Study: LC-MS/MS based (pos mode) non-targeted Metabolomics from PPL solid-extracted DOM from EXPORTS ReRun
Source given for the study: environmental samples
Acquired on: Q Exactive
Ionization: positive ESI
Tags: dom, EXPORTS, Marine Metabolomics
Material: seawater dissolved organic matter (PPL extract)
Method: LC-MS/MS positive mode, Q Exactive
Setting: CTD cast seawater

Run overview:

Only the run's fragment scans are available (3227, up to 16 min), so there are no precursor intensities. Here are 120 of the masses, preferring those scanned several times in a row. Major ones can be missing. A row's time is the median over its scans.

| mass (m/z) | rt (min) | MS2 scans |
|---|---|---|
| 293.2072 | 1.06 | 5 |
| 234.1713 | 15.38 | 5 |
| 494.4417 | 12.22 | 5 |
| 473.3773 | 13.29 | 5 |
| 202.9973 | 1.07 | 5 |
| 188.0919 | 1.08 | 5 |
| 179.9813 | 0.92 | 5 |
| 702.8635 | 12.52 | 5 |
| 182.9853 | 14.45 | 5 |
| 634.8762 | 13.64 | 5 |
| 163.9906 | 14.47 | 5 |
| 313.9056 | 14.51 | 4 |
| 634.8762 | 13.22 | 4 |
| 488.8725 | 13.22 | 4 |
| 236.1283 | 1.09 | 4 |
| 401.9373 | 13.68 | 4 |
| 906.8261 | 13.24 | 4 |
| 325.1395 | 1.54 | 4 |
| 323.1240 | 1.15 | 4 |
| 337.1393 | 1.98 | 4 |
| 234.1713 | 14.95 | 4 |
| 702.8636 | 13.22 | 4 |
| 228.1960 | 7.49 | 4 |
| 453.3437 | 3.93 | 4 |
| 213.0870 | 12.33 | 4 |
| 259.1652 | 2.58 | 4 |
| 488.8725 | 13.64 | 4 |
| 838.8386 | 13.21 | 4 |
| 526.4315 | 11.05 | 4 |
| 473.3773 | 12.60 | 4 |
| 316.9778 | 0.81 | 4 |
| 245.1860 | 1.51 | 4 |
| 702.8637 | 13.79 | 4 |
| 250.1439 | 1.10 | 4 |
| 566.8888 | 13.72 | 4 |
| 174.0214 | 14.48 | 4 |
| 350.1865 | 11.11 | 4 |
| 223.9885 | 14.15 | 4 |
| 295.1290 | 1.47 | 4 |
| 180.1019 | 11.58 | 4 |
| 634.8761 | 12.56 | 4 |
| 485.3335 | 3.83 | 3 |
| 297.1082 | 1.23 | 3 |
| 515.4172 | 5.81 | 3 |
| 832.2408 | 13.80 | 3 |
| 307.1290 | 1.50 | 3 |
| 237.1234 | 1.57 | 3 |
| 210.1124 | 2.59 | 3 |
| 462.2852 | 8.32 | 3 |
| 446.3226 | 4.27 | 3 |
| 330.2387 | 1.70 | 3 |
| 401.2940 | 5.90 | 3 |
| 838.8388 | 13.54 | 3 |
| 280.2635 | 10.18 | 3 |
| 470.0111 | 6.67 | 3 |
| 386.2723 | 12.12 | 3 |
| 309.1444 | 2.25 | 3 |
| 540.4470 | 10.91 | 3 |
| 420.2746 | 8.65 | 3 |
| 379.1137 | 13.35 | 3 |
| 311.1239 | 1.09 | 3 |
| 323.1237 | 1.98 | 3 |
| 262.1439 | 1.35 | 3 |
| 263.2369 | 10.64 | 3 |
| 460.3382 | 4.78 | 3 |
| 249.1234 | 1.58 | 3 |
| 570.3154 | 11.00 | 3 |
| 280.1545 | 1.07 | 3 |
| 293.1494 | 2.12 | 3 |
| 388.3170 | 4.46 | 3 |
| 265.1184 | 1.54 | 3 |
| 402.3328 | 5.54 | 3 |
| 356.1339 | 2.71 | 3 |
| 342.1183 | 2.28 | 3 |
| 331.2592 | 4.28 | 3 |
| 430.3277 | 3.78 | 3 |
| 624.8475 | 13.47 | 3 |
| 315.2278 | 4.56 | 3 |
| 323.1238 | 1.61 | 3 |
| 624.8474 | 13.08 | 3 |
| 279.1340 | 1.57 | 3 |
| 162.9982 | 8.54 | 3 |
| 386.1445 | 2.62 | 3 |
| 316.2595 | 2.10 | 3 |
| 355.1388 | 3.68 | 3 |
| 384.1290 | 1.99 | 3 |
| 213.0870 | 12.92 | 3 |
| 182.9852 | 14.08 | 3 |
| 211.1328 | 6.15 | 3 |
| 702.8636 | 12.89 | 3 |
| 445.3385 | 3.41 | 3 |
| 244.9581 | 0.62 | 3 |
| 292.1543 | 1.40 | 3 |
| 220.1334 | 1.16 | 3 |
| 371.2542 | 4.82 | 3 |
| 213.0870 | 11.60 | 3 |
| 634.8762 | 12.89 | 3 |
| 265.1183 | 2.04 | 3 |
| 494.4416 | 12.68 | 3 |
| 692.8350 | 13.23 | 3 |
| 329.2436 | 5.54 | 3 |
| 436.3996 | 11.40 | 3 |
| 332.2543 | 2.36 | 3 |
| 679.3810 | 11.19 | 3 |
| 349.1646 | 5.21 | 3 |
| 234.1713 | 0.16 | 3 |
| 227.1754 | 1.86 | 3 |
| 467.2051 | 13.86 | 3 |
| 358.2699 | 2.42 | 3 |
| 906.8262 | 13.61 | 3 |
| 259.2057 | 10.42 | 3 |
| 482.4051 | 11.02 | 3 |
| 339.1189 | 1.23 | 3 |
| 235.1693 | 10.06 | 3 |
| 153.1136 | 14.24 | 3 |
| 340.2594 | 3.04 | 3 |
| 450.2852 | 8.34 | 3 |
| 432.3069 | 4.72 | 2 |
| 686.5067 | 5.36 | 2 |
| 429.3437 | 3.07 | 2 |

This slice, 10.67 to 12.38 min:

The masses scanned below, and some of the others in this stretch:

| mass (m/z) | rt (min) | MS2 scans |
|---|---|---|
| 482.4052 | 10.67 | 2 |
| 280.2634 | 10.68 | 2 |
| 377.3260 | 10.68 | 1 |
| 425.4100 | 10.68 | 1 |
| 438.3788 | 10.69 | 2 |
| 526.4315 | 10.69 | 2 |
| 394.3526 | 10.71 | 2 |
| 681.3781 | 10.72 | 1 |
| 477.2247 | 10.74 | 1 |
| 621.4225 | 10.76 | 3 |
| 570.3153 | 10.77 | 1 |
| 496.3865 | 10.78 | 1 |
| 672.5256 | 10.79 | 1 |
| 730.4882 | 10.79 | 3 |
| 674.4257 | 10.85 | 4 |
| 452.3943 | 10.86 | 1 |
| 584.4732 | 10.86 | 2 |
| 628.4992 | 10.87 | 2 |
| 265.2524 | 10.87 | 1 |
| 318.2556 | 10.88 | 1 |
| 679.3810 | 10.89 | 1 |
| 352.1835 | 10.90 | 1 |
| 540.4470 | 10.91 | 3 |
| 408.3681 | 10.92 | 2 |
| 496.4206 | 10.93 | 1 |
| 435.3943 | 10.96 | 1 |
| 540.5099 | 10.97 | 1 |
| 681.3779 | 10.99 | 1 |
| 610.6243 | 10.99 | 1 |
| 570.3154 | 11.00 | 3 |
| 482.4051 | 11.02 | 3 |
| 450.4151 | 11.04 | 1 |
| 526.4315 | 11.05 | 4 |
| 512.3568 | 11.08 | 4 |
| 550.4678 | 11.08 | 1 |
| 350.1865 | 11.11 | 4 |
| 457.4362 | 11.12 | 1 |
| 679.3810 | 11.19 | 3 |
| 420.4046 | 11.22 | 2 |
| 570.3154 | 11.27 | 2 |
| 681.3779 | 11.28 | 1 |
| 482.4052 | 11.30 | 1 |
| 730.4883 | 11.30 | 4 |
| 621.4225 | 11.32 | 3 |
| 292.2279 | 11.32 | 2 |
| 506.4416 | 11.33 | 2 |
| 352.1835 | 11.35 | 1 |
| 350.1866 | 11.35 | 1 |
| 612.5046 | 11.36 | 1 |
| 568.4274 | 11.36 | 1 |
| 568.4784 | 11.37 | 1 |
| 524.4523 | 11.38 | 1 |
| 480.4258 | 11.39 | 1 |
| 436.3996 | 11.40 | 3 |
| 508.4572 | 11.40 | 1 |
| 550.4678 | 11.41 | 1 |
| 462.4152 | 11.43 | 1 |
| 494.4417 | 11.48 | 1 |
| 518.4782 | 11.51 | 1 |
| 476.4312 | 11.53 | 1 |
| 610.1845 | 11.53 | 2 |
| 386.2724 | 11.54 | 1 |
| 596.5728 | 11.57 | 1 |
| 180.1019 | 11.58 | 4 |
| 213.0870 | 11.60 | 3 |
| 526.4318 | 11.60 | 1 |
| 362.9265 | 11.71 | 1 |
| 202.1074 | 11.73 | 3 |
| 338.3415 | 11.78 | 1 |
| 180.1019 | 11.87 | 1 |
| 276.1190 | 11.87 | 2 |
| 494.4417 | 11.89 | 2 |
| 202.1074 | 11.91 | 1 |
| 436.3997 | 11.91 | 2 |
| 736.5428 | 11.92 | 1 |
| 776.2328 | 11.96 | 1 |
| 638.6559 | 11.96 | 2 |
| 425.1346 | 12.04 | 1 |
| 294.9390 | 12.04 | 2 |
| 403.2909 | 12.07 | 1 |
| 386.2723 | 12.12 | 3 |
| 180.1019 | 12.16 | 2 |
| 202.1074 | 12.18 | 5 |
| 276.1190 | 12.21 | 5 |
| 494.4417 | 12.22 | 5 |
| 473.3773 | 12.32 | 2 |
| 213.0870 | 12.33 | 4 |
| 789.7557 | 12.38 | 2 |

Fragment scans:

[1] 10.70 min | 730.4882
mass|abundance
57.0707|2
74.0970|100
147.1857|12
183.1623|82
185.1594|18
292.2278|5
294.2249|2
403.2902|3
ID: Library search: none. Candidate ion formulas, none certain: C42H68NO9+, score 0.34. Small ions: 74.0970 C4H12N+.

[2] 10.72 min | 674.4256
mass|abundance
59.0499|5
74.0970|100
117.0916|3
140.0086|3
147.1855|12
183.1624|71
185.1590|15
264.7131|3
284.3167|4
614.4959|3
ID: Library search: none. Candidate ion formulas, none certain: C38H60NO9+, score 0.27; C36H61NNaO9+, score 0.09. Small ions: 74.0970 C4H12N+.

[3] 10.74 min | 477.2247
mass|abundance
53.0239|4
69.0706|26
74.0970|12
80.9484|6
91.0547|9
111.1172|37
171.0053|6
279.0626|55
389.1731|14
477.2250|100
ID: The ion is C27H34NaO6+. (p = 0.99) Class: Benzene and substituted derivatives.

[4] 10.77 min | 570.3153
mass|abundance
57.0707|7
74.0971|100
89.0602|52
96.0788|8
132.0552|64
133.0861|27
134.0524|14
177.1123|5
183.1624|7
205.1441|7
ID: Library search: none. Candidate ion formulas, none certain: C27H50NNaO8P+, score 0.09. Small ions: 133.0861 C6H13O3+, 89.0602 C4H9O2+, 74.0971 C4H12N+. Commonly read as 133.0861 (polyethylene glycol unit), 89.0602 (polyethylene glycol unit), though other structures fit.

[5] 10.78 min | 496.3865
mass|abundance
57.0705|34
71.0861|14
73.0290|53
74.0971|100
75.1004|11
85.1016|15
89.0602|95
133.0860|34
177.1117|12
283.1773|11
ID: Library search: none. No confident formula. Small ions: 133.0860 C6H13O3+, 89.0602 C4H9O2+, 74.0971 C4H12N+, 73.0290 C3H5O2+, 57.0705 C4H9+. Commonly read as 133.0860 (polyethylene glycol unit), 89.0602 (polyethylene glycol unit), though other structures fit.

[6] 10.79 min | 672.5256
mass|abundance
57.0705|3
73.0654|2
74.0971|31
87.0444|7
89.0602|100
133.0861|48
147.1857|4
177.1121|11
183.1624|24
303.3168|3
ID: Ion formula probably C34H74NO11+. (p = 0.87)

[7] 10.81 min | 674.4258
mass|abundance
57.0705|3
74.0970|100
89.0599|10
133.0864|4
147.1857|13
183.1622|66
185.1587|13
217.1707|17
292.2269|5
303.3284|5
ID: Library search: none. No confident formula. Small ions: 89.0599 C4H9O2+, 74.0970 C4H12N+.

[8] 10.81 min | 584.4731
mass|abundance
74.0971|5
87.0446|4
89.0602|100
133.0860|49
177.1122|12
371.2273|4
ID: Tentatively CCCCCCCCCCCCCCOCCOCCOCCOCCOCCOCCOCCOCCO or a related isomer (C30H62O9, [M+NH4]+). (p = 0.60) Class: Organooxygen compounds.

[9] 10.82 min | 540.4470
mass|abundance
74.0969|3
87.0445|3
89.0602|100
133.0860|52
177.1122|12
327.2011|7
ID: Tentatively CCCCCCCCCCCCCCOCCOCCOCCOCCOCCOCCOCCO or a related isomer (C28H58O8, [M+NH4]+). (p = 0.60)

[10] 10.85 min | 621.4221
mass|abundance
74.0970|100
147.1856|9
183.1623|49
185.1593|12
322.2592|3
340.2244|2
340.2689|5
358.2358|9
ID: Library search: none. Candidate ion formulas, none certain: C33H57N4O7+, score 0.15. Small ions: 74.0970 C4H12N+.

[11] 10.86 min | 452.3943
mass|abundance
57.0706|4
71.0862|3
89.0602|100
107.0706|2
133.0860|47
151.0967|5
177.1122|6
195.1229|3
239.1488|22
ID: [M+NH4]+ of C24H50O6; probably CCCCCCCCCCCCCCOCCOCCOCCOCCOCCO or a near isomer. (p = 0.75)

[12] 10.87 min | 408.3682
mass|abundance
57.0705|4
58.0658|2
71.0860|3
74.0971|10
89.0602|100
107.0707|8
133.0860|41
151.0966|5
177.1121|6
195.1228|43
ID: Tentatively 2-[2-[2-(2-tetradecoxyethoxy)ethoxy]ethoxy]ethanol, CCCCCCCCCCCCCCOCCOCCOCCOCCO or a related isomer (C22H46O5, [M+NH4]+). (p = 0.65) Class: Organooxygen compounds.

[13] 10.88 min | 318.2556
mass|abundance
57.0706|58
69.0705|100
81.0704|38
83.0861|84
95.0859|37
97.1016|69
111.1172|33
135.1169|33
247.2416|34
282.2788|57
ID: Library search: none. No confident formula. Mass differences fit HCl to 282.2788. Small ions: 97.1016 C7H13+, 95.0859 C7H11+, 83.0861 C6H11+, 81.0704 C6H9+, 69.0705 C5H9+.

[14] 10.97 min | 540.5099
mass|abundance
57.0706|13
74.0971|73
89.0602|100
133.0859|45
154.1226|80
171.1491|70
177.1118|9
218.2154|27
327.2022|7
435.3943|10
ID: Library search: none. No confident formula. Small ions: 154.1226 C9H16NO+, 133.0859 C6H13O3+, 89.0602 C4H9O2+, 74.0971 C4H12N+. Commonly read as 133.0859 (polyethylene glycol unit), 89.0602 (polyethylene glycol unit), though other structures fit.

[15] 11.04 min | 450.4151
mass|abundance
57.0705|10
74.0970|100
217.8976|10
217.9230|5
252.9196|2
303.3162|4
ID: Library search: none. No confident formula. Small ions: 74.0970 C4H12N+, 57.0705 C4H9+.

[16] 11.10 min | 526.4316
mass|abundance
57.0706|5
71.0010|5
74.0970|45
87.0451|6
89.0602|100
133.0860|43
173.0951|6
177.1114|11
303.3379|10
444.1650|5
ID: Ion formula probably C27H60NO8+. (p = 0.62) Class: Organooxygen compounds.

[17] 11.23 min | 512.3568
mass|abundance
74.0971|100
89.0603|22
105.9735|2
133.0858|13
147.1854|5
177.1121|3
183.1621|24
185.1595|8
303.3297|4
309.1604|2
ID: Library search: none. Candidate ion formulas, none certain: C28H50NO7+, score 0.19. Small ions: 89.0603 C4H9O2+, 74.0971 C4H12N+. Commonly read as 89.0603 (polyethylene glycol unit), though other structures fit.

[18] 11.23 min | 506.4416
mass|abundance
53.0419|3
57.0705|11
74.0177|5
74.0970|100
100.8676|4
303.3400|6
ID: The ion is C28H60NO6+. (p = 0.96) Class: Organooxygen compounds. A better scan would help confirm this.

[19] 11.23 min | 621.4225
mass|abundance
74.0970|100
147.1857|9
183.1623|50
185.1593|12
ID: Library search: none. Candidate ion formulas, none certain: C33H57N4O7+, score 0.08. Small ions: 74.0970 C4H12N+.

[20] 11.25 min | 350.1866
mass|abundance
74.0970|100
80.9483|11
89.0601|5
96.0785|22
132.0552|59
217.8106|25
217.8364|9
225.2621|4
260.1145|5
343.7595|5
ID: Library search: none. No confident formula. Small ions: 89.0601 C4H9O2+, 74.0970 C4H12N+.

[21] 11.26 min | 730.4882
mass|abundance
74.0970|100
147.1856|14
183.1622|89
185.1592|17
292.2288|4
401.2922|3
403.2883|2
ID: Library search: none. Candidate ion formulas, none certain: C42H68NO9+, score 0.49. Small ions: 74.0970 C4H12N+.

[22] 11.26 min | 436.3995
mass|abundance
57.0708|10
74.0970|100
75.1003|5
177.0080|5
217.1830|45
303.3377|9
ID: The ion is C24H54NO5+. (p = 0.97) Class: Organooxygen compounds. A better scan would help confirm this.

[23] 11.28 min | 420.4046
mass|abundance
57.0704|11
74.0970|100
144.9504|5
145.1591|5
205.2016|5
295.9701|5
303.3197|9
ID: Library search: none. No confident formula. Small ions: 145.1591 C9H21O+, 74.0970 C4H12N+, 57.0704 C4H9+.

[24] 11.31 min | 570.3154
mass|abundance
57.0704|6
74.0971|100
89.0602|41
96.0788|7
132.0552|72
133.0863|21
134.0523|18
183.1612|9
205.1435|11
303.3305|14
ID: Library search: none. No confident formula. Small ions: 133.0863 C6H13O3+, 89.0602 C4H9O2+, 74.0971 C4H12N+, 57.0704 C4H9+. Commonly read as 133.0863 (polyethylene glycol unit), 89.0602 (polyethylene glycol unit), though other structures fit.

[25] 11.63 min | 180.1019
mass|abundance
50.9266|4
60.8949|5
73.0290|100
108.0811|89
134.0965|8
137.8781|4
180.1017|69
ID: The ion is C10H14NO2+. (p = 1.00).
Candidates for C10H13NO2 [M+H]+, with the chance of each: 3-hydroxy-N-(4-methylphenyl)propanamide, Cc1ccc(NC(=O)CCO)cc1 0.07 | 5-(3-hydroxypropionyl)-2,3-dihydro-1H-pyrrolizine, O=C(CCO)c1ccc2n1CCC2 0.03 | not listed 0.90

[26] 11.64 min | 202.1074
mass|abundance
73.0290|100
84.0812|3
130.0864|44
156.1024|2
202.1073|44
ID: The ion is C9H16NO4+. (p = 0.99) Class: Carboxylic acids and derivatives.

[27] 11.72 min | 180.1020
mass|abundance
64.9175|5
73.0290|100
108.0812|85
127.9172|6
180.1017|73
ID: C10H14NO2+; most likely C10H13NO2 as [M+H]+. No structure assigned. (p = 0.93)

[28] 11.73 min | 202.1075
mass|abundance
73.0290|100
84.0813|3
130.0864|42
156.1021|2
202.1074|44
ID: The ion is C9H16NO4+. (p = 0.99) Class: Carboxylic acids and derivatives.

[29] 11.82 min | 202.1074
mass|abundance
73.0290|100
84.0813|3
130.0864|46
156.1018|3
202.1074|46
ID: The ion is C9H16NO4+. (p = 0.99) Class: Carboxylic acids and derivatives.

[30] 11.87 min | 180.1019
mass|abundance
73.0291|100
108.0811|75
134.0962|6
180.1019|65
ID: The ion is C10H14NO2+. (p = 1.00).
Candidates for C10H13NO2 [M+H]+, with the chance of each: 3-hydroxy-N-(4-methylphenyl)propanamide, Cc1ccc(NC(=O)CCO)cc1 0.07 | 5-(3-hydroxypropionyl)-2,3-dihydro-1H-pyrrolizine, O=C(CCO)c1ccc2n1CCC2 0.03 | not listed 0.90

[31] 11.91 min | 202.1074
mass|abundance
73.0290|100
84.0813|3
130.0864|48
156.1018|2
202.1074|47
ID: The ion is C9H16NO4+. (p = 0.99) Class: Carboxylic acids and derivatives.

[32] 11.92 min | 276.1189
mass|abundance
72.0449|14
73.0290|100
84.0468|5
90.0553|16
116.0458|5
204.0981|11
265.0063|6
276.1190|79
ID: The ion is C10H18N3O6+. (p = 0.96)

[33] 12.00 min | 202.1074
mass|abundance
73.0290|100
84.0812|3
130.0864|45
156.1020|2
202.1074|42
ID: The ion is C9H16NO4+. (p = 0.99) Class: Carboxylic acids and derivatives.

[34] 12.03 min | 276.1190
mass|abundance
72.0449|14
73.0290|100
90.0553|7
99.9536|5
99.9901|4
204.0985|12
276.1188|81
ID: The ion is C10H18N3O6+. (p = 0.96)

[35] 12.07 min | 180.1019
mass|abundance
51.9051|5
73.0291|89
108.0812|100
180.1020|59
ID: C10H14NO2+; most likely C10H13NO2 as [M+H]+. No structure assigned. (p = 0.95)

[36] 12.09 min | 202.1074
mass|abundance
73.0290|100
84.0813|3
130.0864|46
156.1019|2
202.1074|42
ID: The ion is C9H16NO4+. (p = 0.99) Class: Carboxylic acids and derivatives.

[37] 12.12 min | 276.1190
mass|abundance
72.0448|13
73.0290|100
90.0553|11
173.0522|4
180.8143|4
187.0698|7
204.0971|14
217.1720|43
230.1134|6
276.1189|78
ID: The ion is C10H18N3O6+. (p = 0.96)

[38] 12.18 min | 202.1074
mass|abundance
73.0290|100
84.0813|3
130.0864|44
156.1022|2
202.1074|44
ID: The ion is C9H16NO4+. (p = 0.99) Class: Carboxylic acids and derivatives.

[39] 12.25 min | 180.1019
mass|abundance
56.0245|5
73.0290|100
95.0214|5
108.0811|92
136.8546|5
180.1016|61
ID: C10H14NO2+; most likely C10H13NO2 as [M+H]+. No structure assigned. (p = 0.93)

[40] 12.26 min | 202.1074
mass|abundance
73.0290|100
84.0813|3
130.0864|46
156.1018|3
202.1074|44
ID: The ion is C9H16NO4+. (p = 0.99)

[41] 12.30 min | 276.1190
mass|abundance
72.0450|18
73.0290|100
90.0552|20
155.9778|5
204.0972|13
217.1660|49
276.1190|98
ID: The ion is C10H18N3O6+. A better scan would help confirm this. (p = 0.94)

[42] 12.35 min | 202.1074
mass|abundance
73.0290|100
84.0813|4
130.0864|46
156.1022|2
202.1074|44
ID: The ion is C9H16NO4+. (p = 0.99)

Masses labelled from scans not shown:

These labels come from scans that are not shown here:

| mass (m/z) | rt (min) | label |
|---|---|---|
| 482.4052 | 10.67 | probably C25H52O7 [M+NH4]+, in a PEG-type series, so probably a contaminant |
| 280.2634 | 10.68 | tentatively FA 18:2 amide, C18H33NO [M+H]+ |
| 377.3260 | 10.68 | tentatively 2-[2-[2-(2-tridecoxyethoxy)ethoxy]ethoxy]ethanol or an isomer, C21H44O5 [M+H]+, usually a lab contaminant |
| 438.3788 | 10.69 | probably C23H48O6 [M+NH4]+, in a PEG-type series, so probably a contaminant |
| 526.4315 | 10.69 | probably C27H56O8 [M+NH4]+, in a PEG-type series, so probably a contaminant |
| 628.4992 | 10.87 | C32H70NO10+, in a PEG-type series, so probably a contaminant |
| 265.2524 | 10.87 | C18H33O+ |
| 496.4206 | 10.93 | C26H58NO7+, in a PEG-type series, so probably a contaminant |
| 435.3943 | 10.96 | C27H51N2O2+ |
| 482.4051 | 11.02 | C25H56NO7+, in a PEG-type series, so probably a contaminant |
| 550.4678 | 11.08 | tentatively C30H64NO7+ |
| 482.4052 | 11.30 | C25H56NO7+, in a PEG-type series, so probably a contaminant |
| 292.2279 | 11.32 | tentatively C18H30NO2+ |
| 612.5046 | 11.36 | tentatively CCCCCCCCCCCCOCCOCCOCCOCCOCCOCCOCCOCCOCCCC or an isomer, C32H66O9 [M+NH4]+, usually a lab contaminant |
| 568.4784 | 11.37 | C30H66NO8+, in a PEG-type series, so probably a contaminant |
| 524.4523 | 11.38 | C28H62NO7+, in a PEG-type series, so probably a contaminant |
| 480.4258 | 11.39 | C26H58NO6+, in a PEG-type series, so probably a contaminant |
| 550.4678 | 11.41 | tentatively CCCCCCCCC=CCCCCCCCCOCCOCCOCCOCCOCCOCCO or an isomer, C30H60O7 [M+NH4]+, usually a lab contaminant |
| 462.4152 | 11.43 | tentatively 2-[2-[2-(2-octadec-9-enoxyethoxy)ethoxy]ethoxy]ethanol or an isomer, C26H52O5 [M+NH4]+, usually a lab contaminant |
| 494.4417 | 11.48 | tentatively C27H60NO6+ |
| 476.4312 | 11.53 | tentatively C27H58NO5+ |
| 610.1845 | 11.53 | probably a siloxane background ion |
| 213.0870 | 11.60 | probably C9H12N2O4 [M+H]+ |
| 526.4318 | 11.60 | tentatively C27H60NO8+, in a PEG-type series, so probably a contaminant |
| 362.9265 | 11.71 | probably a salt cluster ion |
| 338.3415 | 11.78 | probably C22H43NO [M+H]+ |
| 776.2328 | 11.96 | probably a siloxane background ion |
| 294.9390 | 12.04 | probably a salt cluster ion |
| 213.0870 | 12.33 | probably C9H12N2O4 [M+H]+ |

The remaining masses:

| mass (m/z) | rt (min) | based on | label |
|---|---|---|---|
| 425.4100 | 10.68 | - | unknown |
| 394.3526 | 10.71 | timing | probably [M+NH4]+ of the molecule that gives 377.3260 (C21H44O5), usually a lab contaminant |
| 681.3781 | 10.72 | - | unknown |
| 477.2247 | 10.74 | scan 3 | C27H34NaO6+ |
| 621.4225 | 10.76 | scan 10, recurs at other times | unknown (perhaps background, or a peak's tail) |
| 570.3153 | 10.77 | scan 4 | unknown |
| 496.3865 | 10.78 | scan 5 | unknown |
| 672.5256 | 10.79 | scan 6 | tentatively C34H74NO11+, in a PEG-type series, so probably a contaminant |
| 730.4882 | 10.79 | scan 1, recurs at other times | unknown (perhaps background, or a peak's tail) |
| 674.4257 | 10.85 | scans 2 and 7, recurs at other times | unknown (perhaps background, or a peak's tail) |
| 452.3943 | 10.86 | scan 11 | likely CCCCCCCCCCCCCCOCCOCCOCCOCCOCCO or an isomer, C24H50O6 [M+NH4]+, usually a lab contaminant |
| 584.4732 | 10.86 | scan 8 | tentatively CCCCCCCCCCCCCCOCCOCCOCCOCCOCCOCCOCCOCCO or an isomer, C30H62O9 [M+NH4]+, usually a lab contaminant |
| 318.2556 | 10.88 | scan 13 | unknown |
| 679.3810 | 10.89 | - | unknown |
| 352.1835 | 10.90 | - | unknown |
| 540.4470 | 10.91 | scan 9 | tentatively CCCCCCCCCCCCCCOCCOCCOCCOCCOCCOCCOCCO or an isomer, C28H58O8 [M+NH4]+, usually a lab contaminant |
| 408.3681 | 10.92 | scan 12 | tentatively 2-[2-[2-(2-tetradecoxyethoxy)ethoxy]ethoxy]ethanol or an isomer, C22H46O5 [M+NH4]+, usually a lab contaminant |
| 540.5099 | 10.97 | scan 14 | unknown |
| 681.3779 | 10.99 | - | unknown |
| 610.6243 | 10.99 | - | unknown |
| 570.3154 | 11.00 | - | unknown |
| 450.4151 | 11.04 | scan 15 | unknown |
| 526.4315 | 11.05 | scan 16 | tentatively C27H60NO8+, in a PEG-type series, so probably a contaminant |
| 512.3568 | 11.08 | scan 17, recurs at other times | unknown (perhaps background, or a peak's tail) |
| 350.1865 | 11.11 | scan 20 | unknown |
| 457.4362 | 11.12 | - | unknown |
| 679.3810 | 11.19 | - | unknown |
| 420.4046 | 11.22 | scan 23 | unknown |
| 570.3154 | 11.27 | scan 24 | unknown |
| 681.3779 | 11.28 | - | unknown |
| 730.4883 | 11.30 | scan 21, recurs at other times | unknown (perhaps background, or a peak's tail) |
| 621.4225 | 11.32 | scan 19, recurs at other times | unknown (perhaps background, or a peak's tail) |
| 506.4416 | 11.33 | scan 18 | probably C28H60NO6+ |
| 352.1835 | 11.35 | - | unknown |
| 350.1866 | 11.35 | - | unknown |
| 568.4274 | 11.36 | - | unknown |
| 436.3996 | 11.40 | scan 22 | probably C24H54NO5+, in a PEG-type series, so probably a contaminant |
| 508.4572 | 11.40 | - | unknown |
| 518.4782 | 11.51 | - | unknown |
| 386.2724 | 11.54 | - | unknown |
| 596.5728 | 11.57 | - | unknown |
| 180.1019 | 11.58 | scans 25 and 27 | probably C10H13NO2 [M+H]+ |
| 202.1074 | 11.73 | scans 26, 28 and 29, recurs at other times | C9H16NO4+ (perhaps background, or a peak's tail) |
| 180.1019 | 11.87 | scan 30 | C10H14NO2+ |
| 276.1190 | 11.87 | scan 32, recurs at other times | C10H18N3O6+ (perhaps background, or a peak's tail) |
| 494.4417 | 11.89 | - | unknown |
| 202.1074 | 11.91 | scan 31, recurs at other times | C9H16NO4+ (perhaps background, or a peak's tail) |
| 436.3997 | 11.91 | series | probably a PEG-type polymer or detergent, one of a series 44.026 Da apart in neutral mass |
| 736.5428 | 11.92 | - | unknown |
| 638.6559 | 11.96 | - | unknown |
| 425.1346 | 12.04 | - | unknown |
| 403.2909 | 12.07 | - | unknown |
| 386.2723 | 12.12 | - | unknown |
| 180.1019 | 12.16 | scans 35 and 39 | probably C10H13NO2 [M+H]+ |
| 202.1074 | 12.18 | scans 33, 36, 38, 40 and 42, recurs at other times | C9H16NO4+ (perhaps background, or a peak's tail) |
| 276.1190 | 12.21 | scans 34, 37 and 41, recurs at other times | C10H18N3O6+ (perhaps background, or a peak's tail) |
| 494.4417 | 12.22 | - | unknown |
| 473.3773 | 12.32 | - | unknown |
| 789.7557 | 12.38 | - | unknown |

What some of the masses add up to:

- At 10.68 min, 2 masses probably come from one molecule, tentatively 2-[2-[2-(2-tridecoxyethoxy)ethoxy]ethoxy]ethanol or an isomer (C21H44O5), usually a lab contaminant: 377.3260 [M+H]+ and 394.3526 [M+NH4]+.